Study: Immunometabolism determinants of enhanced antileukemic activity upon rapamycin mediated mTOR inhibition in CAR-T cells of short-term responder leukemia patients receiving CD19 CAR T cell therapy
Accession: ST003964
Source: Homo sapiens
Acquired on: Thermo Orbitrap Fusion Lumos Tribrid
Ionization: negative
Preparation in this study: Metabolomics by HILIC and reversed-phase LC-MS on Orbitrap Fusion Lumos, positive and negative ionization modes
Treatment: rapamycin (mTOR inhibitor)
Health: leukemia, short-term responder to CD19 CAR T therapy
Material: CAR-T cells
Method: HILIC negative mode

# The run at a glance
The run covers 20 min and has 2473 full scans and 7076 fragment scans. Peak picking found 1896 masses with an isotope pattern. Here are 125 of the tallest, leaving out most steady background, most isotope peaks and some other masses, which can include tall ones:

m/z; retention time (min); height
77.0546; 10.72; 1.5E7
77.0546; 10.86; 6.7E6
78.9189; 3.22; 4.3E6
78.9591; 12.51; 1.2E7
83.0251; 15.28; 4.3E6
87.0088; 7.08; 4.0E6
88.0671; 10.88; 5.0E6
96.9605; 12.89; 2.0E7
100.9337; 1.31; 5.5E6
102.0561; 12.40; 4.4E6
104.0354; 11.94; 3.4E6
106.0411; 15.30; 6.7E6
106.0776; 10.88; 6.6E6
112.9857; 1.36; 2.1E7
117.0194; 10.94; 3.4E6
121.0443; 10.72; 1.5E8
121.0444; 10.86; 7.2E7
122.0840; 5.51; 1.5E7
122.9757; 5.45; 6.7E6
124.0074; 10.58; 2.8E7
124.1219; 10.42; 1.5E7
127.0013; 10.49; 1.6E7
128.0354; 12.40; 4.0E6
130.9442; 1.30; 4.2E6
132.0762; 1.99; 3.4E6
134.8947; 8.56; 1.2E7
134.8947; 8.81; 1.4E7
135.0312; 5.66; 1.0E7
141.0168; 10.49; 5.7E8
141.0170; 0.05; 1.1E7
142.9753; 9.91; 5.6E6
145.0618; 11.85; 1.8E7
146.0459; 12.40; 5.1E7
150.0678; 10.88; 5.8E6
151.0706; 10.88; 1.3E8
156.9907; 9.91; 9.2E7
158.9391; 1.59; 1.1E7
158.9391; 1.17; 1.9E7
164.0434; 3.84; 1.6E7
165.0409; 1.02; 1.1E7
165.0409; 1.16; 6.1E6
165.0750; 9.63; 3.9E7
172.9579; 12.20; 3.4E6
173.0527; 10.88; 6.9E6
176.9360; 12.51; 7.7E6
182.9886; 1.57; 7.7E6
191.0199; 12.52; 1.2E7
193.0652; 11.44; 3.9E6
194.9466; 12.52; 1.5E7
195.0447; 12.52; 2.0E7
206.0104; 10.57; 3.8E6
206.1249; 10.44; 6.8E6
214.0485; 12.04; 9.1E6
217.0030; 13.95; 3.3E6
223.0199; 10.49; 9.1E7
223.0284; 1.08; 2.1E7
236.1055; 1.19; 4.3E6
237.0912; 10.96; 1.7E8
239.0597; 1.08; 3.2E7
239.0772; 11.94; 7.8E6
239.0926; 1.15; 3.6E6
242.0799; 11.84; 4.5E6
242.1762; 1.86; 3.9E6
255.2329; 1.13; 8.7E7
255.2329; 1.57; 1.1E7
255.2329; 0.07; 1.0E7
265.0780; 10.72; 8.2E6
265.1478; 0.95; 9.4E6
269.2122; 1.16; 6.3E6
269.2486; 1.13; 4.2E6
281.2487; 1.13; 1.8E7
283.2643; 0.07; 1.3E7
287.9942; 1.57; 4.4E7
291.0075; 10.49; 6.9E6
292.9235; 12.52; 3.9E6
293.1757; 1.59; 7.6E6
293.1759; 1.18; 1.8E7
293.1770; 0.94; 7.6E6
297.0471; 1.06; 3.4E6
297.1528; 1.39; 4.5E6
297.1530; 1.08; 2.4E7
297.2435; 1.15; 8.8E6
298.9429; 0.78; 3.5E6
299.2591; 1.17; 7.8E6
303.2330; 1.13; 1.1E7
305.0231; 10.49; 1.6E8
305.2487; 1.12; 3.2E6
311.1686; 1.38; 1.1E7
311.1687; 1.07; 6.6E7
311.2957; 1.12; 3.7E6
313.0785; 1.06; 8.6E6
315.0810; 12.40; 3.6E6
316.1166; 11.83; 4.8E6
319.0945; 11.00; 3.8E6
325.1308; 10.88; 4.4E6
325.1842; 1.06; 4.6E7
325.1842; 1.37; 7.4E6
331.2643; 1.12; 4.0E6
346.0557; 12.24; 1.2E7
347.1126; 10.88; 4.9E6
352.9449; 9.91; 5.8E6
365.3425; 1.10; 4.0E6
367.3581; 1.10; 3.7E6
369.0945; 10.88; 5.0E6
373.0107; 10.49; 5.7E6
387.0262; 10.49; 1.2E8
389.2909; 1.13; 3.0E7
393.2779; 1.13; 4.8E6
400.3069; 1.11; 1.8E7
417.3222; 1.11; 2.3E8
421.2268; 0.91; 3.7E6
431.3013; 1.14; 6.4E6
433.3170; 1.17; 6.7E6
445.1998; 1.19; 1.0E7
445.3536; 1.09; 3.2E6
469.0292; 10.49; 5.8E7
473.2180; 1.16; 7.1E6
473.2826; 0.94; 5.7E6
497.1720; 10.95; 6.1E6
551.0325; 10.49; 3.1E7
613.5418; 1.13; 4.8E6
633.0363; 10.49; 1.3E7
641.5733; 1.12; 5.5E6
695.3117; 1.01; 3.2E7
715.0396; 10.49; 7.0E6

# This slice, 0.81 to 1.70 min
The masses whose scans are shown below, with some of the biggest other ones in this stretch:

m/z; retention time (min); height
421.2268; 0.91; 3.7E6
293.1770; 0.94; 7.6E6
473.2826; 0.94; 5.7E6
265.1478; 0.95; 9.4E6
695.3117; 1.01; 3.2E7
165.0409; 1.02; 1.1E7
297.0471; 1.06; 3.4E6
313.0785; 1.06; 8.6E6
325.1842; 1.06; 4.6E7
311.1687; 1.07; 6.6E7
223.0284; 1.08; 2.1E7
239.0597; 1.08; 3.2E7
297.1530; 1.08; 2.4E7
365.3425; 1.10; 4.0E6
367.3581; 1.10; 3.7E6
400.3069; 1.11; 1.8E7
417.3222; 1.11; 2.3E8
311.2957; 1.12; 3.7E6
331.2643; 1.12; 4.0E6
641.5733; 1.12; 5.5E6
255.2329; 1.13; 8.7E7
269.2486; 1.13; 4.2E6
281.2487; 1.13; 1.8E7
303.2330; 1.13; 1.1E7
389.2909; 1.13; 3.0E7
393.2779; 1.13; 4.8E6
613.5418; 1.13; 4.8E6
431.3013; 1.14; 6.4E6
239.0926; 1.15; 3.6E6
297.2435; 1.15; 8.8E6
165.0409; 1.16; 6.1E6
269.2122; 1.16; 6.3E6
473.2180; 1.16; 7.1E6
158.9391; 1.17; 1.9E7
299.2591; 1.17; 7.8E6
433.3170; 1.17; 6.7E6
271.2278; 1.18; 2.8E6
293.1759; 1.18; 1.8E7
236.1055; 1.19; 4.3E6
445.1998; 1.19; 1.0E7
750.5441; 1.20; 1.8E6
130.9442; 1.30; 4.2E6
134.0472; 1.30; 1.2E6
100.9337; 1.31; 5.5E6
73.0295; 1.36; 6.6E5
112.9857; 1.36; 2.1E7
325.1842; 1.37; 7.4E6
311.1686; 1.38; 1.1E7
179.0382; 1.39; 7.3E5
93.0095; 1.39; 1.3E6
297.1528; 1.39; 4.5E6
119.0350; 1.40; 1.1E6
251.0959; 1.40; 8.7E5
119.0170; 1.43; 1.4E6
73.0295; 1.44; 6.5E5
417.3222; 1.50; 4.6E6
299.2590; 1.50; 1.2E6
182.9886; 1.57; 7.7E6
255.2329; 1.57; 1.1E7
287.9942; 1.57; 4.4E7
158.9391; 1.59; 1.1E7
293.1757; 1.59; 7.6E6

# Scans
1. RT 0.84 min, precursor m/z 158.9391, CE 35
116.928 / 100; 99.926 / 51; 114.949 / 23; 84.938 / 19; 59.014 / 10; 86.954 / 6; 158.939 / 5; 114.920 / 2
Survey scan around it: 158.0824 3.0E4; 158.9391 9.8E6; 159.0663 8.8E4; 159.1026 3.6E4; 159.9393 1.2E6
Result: Likely inorganic or metal-containing ion. (p = 0.80)

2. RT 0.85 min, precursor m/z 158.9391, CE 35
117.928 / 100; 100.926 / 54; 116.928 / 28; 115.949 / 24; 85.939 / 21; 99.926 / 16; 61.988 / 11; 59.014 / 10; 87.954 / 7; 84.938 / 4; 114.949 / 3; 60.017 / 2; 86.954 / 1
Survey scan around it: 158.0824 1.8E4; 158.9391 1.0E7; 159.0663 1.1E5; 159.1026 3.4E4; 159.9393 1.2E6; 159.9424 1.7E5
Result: Likely inorganic or metal-containing ion. (p = 0.80)

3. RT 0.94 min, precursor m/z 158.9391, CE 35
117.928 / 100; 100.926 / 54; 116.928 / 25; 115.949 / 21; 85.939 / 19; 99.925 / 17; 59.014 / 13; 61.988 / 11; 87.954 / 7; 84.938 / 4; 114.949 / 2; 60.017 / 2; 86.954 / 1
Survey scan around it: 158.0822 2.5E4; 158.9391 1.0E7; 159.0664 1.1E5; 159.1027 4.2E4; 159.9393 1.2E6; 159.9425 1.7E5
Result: Likely inorganic or metal-containing ion. (p = 0.80)

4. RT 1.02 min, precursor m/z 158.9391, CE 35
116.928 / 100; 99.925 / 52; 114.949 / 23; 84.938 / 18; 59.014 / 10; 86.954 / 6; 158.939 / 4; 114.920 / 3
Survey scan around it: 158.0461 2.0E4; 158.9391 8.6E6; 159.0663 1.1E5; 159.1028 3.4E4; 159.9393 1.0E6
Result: Likely inorganic or metal-containing ion. (p = 0.80)

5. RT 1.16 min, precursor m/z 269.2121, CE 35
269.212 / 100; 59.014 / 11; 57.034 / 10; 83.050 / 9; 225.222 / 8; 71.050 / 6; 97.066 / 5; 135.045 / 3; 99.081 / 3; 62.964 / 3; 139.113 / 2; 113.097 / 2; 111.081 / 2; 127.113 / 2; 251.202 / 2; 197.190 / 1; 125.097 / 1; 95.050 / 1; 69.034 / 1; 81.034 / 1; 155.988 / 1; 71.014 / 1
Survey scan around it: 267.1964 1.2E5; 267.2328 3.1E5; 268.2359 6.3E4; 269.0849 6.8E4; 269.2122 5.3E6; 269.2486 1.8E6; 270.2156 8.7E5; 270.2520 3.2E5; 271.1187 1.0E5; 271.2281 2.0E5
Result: The ion is C16H29O3-. (p = 1.00). Likely class: Fatty Acyls.
Peak assignments: 57.034 = C3H5O- | 59.014 = C2H3O2- | 69.034 = C4H5O- | 71.014 = C3H3O2- loss of C13H26O | 71.050 = C4H7O- loss of C12H22O2 | 81.034 = C5H5O- loss of C11H24O2 | 83.050 = C5H7O- loss of C11H22O2 | 95.050 = C6H7O- loss of C10H22O2 | 97.066 = C6H9O- loss of C10H20O2 | 99.081 = C6H11O- loss of C10H18O2 | 111.081 = C7H11O- loss of C9H18O2 | 113.097 = C7H13O- loss of C9H16O2 | 125.097 = C8H13O- loss of C8H16O2 | 127.113 = C8H15O- loss of C8H14O2 | 139.113 = C9H15O- loss of C7H14O2 | 197.190 = C13H25O- loss of C3H4O2 | 225.222 = C15H29O- loss of CO2 | 251.202 = C16H27O2- loss of H2O | 269.212 = C16H29O3- (precursor)

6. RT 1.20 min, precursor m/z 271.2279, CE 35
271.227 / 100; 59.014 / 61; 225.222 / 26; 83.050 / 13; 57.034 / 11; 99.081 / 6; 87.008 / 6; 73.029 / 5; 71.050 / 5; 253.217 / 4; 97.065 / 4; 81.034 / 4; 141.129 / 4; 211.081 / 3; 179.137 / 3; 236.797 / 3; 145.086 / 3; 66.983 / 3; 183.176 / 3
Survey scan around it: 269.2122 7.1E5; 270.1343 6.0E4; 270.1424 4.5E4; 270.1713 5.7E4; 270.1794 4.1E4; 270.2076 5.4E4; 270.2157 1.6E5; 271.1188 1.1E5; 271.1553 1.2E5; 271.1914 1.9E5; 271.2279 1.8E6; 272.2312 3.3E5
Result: The ion is C16H31O3-. (p = 0.97).
Peak assignments: 57.034 = C3H5O- | 59.014 = C2H3O2- | 71.050 = C4H7O- | 73.029 = C3H5O2- loss of C13H26O | 81.034 = C5H5O- | 83.050 = C5H7O- loss of C11H24O2 | 87.008 = C3H3O3- loss of C13H28 | 97.065 = C6H9O- loss of C10H22O2 | 99.081 = C6H11O- loss of C10H20O2 | 141.129 = C9H17O- loss of C7H14O2 | 145.086 = C7H13O3- loss of C9H18 | 183.176 = C12H23O- loss of C4H8O2 | 225.222 = C15H29O- loss of CH2O2 | 253.217 = C16H29O2- loss of H2O | 271.227 = C16H31O3- (precursor)

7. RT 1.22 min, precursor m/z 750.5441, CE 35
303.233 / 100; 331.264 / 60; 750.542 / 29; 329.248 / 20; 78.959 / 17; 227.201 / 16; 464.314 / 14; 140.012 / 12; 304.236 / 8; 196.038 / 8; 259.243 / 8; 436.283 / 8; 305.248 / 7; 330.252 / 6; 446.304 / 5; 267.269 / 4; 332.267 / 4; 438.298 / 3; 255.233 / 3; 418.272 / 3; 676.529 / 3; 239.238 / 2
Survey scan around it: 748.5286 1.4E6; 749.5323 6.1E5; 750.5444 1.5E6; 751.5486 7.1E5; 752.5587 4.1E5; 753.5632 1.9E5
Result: Ion C43H77NO7P-, likely [M-H]- of C43H78NO7P; structure open. (p = 0.91). Likely class: Glycerophospholipids.
Peak assignments: 78.959 = O3P- | 140.012 = C2H7NO4P- | 196.038 = C5H11NO5P- | 227.201 = C14H27O2- | 259.243 = C19H31- | 267.269 = C18H35O- | 303.233 = C20H31O2- | 305.248 = C20H33O2- | 329.248 = C22H33O2- | 331.264 = C22H35O2- | 436.283 = C21H43NO6P- | 446.304 = C23H45NO5P- | 464.314 = C23H47NO6P- | 750.542 = C43H77NO7P- (precursor)

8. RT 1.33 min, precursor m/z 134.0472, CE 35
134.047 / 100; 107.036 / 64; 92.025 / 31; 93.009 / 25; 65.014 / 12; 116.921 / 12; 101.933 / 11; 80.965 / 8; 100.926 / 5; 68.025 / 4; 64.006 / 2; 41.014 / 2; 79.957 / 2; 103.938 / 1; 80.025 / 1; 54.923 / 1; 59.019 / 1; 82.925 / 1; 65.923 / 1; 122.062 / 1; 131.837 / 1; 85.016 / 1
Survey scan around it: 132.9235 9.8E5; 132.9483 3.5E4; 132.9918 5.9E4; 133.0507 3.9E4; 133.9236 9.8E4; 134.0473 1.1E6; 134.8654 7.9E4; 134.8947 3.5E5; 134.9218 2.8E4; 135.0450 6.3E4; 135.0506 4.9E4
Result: Likely Adenine, Nc1nc[nH]c2ncnc1-2 (C5H5N5, [M-H]-). (p = 0.88).
Chance of each structure for C5H5N5 [M-H]-: Adenine, Nc1nc[nH]c2ncnc1-2 0.88 | something else 0.12
Peak assignments: 65.014 = C3HN2- loss of C2H3N3 | 92.025 = C4H2N3- loss of CH2N2 | 107.036 = C4H3N4- loss of HCN | 134.047 = C5H4N5- (precursor)

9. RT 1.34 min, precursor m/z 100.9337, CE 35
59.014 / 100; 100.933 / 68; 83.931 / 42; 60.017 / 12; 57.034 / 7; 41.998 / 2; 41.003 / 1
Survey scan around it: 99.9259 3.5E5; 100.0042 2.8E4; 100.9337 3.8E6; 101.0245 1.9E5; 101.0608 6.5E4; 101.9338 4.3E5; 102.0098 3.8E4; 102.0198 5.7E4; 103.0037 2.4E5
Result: No annotation.

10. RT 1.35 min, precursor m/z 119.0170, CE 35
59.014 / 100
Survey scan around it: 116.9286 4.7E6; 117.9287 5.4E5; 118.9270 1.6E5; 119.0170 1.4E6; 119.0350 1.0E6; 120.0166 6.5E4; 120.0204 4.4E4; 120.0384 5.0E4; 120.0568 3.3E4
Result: Tentative composition C4H7O2S-. Another ion of the same compound would help confirm this. (p = 0.83).
Peak assignments: 59.014 = C2H3O2- loss of C2H4S

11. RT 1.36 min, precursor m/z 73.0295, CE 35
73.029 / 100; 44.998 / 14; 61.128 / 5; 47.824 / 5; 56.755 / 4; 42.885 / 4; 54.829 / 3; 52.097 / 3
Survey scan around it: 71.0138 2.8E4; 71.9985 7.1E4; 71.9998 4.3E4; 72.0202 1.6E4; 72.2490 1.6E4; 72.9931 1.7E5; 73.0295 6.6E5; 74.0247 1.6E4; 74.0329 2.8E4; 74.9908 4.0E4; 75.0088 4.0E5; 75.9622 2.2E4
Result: The ion is C3H5O2-. A better scan would help confirm this.

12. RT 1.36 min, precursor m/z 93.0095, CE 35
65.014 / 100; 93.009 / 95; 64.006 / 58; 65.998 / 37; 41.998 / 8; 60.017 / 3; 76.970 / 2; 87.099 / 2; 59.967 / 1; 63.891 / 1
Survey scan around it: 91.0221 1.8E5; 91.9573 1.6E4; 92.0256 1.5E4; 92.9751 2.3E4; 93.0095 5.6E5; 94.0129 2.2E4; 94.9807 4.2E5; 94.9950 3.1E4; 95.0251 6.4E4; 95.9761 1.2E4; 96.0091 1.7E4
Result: Ion C4HN2O-, likely [M-H]- of C4H2N2O; structure open. (p = 0.99).
Chance of each structure for C4H2N2O [M-H]-: 2-(hydroxymethylidene)propanedinitrile, N#CC(C#N)=CO 0.44 | something else 0.56
Peak assignments: 64.006 = C3N2-• | 65.014 = C3HN2- loss of CO | 65.998 = C3NO- loss of HCN | 93.009 = C4HN2O- (precursor)

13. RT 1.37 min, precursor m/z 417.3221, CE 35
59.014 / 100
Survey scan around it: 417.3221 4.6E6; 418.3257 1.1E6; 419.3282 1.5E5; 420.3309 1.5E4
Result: The ion is C23H45O6-. A better scan would help confirm this. (p = 0.93).
Peak assignments: 59.014 = C2H3O2-

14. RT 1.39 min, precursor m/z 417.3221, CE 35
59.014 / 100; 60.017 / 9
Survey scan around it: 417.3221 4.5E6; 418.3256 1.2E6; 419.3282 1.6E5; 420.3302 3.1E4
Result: The ion is C23H45O6-. (p = 0.94).
Peak assignments: 59.014 = C2H3O2-

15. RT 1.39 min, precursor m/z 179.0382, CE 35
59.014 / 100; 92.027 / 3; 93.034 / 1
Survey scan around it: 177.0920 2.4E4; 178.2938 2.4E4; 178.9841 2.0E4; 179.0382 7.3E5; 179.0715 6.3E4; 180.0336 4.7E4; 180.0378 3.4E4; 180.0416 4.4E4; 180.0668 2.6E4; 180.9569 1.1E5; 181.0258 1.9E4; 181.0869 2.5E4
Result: Ion C6H11O4S-, likely [M-H]- of C6H12O4S; structure open. A better scan would help confirm this. (p = 0.83).
Peak assignments: 59.014 = C2H3O2- loss of C4H8O2S

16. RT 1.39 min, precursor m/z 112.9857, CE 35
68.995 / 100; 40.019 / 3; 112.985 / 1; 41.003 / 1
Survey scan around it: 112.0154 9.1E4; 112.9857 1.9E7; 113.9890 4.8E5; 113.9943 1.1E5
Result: Likely Trifluoroacetic acid, O=C(O)C(F)(F)F (C2HF3O2, [M-H]-). (p = 0.82).
Chance of each structure for C2HF3O2 [M-H]-: Trifluoroacetic acid, O=C(O)C(F)(F)F 0.82 | something else 0.18
Peak assignments: 68.995 = CF3- loss of CO2 | 112.985 = C2F3O2- (precursor)

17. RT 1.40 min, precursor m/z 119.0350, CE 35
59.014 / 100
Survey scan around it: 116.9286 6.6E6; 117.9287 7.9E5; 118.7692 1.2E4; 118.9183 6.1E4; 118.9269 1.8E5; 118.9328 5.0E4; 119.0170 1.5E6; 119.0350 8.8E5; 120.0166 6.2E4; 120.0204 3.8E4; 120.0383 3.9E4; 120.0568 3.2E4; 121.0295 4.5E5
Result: The ion is C4H7O4-. Another ion of the same compound would help confirm this. (p = 0.97) The spectrum may be mixed.
Peak assignments: 59.014 = C2H3O2- loss of C2H4O2

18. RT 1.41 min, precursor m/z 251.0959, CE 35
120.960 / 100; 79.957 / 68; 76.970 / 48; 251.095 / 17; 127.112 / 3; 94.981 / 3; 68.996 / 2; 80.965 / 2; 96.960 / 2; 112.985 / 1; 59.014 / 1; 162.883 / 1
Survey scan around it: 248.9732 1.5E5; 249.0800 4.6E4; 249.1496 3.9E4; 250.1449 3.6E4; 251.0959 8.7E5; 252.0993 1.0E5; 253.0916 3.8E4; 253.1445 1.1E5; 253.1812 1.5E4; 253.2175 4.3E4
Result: Ion C10H19O5S-, likely [M-H]- of C10H20O5S; structure open. (p = 0.99).
Chance of each structure for C10H20O5S [M-H]-: 2-octoxy-2-oxoethanesulfonic acid, CCCCCCCCOC(=O)CS(=O)(=O)O 0.47 | 2-(6-methylheptoxy)-2-oxoethanesulfonic acid, CC(C)CCCCCOC(=O)CS(=O)(=O)O 0.06 | CCCCC(CC)COC(=O)CS(=O)(=O)O (in silico) 0.05 | something else 0.42
Peak assignments: 76.970 = CHO2S- loss of C9H18O3 | 120.960 = C2HO4S- loss of C8H18O | 251.095 = C10H19O5S- (precursor)

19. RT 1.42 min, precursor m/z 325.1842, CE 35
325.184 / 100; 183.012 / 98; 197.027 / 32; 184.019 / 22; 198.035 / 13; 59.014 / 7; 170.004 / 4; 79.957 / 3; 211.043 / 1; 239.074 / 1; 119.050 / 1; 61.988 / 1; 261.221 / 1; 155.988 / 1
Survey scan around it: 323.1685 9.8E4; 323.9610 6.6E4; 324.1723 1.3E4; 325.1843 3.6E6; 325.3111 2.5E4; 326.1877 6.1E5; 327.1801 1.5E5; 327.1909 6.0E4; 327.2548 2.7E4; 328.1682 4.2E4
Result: [M-H]- of C18H30O3S; a weak lead is 4-dodecan-6-ylbenzenesulfonic acid, CCCCCCC(CCCCC)c1ccc(S(=O)(=O)O)cc1 or something close to it. (p = 0.52).
Peak assignments: 59.014 = C2H3O2- | 183.012 = C8H7O3S- loss of C10H22 | 184.019 = C8H8O3S-• | 197.027 = C9H9O3S- loss of C9H20 | 198.035 = C9H10O3S-• | 325.184 = C18H29O3S- (precursor)

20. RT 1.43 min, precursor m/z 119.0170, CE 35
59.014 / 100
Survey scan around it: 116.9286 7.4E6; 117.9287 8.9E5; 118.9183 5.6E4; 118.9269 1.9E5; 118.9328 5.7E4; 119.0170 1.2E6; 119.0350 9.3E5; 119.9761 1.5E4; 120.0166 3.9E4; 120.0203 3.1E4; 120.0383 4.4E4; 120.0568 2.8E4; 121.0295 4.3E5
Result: Tentative composition C4H7O2S-. Another ion of the same compound would help confirm this. (p = 0.85) The spectrum may be mixed.
Peak assignments: 59.014 = C2H3O2- loss of C2H4S

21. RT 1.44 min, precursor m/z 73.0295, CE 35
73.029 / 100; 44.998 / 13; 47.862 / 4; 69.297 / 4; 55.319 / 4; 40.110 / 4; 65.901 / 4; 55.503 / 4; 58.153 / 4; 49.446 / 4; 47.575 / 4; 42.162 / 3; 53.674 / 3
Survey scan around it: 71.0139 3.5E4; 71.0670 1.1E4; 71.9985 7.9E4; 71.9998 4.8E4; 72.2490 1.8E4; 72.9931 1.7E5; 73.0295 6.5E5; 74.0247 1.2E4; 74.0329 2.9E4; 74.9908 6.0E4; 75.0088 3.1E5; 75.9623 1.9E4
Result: The ion is C3H5O2-. A better scan would help confirm this.

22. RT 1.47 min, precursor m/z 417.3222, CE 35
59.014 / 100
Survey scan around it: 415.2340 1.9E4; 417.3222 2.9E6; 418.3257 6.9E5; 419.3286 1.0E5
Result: The ion is C23H45O6-. A better scan would help confirm this. (p = 0.94).
Peak assignments: 59.014 = C2H3O2-

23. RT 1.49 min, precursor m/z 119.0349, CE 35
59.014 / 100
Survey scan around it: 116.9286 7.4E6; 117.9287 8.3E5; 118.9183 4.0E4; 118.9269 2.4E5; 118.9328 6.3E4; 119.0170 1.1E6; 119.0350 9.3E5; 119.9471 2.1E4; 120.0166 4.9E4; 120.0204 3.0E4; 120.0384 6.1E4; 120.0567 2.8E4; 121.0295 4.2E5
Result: The ion is C4H7O4-. Another ion of the same compound would help confirm this. (p = 0.98) The spectrum may be mixed.
Peak assignments: 59.014 = C2H3O2- loss of C2H4O2

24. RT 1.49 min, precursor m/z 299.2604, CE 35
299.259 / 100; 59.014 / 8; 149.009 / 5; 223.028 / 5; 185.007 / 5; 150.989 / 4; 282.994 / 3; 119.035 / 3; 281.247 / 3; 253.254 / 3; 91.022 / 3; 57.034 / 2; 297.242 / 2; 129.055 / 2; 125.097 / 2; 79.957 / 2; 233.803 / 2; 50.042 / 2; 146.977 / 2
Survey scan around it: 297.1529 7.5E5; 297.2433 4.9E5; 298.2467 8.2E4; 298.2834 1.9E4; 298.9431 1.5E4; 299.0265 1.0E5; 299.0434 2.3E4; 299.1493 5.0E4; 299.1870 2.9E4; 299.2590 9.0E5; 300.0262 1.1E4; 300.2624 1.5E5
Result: Tentative composition C18H35O3-. A better scan would help confirm this.

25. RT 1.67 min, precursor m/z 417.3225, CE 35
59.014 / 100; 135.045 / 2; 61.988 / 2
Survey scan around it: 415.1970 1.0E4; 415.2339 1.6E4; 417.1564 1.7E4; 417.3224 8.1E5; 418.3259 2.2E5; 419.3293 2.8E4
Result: The ion is C23H45O6-. (p = 0.93).
Peak assignments: 59.014 = C2H3O2-

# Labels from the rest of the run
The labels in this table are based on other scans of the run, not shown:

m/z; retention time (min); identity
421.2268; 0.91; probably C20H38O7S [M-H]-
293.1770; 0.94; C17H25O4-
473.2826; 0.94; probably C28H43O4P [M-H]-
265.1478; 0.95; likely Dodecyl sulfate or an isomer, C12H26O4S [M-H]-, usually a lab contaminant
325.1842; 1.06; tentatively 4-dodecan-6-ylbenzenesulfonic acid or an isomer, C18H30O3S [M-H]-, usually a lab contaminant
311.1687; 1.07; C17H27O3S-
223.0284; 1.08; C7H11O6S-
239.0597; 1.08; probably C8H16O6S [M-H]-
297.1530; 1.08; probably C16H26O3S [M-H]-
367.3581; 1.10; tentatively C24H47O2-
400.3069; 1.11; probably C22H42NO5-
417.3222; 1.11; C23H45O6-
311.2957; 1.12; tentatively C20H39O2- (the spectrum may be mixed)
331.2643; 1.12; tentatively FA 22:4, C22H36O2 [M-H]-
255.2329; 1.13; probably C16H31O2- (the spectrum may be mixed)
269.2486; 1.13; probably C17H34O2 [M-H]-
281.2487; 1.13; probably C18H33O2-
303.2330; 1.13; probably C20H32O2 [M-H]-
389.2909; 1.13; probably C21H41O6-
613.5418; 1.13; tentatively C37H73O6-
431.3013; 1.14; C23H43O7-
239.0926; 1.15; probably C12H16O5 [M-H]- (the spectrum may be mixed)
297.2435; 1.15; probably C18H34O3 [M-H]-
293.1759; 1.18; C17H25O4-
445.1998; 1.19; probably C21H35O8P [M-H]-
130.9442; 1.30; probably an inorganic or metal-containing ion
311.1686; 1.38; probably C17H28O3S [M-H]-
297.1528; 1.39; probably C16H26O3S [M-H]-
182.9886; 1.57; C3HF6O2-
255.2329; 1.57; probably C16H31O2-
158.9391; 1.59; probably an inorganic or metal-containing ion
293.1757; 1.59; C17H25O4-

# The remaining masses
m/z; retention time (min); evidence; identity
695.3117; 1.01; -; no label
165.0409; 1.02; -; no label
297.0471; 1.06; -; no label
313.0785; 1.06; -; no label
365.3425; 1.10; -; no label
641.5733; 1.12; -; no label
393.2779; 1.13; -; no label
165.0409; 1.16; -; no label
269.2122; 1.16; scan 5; C16H29O3-
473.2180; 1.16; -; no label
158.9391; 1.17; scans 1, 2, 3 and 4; probably an inorganic or metal-containing ion
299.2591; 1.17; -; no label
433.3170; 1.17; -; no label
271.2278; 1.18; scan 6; C16H31O3-
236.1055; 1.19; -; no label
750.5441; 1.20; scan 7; probably C43H78NO7P [M-H]-
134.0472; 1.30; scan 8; likely Adenine, C5H5N5 [M-H]-
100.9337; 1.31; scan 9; no label
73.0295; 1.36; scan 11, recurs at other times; probably C3H5O2- (perhaps background, or a peak's tail)
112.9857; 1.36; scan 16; likely Trifluoroacetic acid, C2HF3O2 [M-H]-, usually a lab contaminant
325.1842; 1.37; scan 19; tentatively 4-dodecan-6-ylbenzenesulfonic acid or an isomer, C18H30O3S [M-H]-, usually a lab contaminant
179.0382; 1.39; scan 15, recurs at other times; probably C6H12O4S [M-H]- (perhaps background, or a peak's tail)
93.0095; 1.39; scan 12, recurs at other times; probably C4H2N2O [M-H]- (perhaps background, or a peak's tail)
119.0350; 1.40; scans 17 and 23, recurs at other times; probably C4H7O4- (the spectrum may be mixed) (perhaps background, or a peak's tail)
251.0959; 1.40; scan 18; probably C10H20O5S [M-H]-
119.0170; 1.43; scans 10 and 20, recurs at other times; tentatively C4H7O2S- (perhaps background, or a peak's tail)
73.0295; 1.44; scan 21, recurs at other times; probably C3H5O2- (perhaps background, or a peak's tail)
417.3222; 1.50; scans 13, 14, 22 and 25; probably C23H45O6-
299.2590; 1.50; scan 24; tentatively C18H35O3-
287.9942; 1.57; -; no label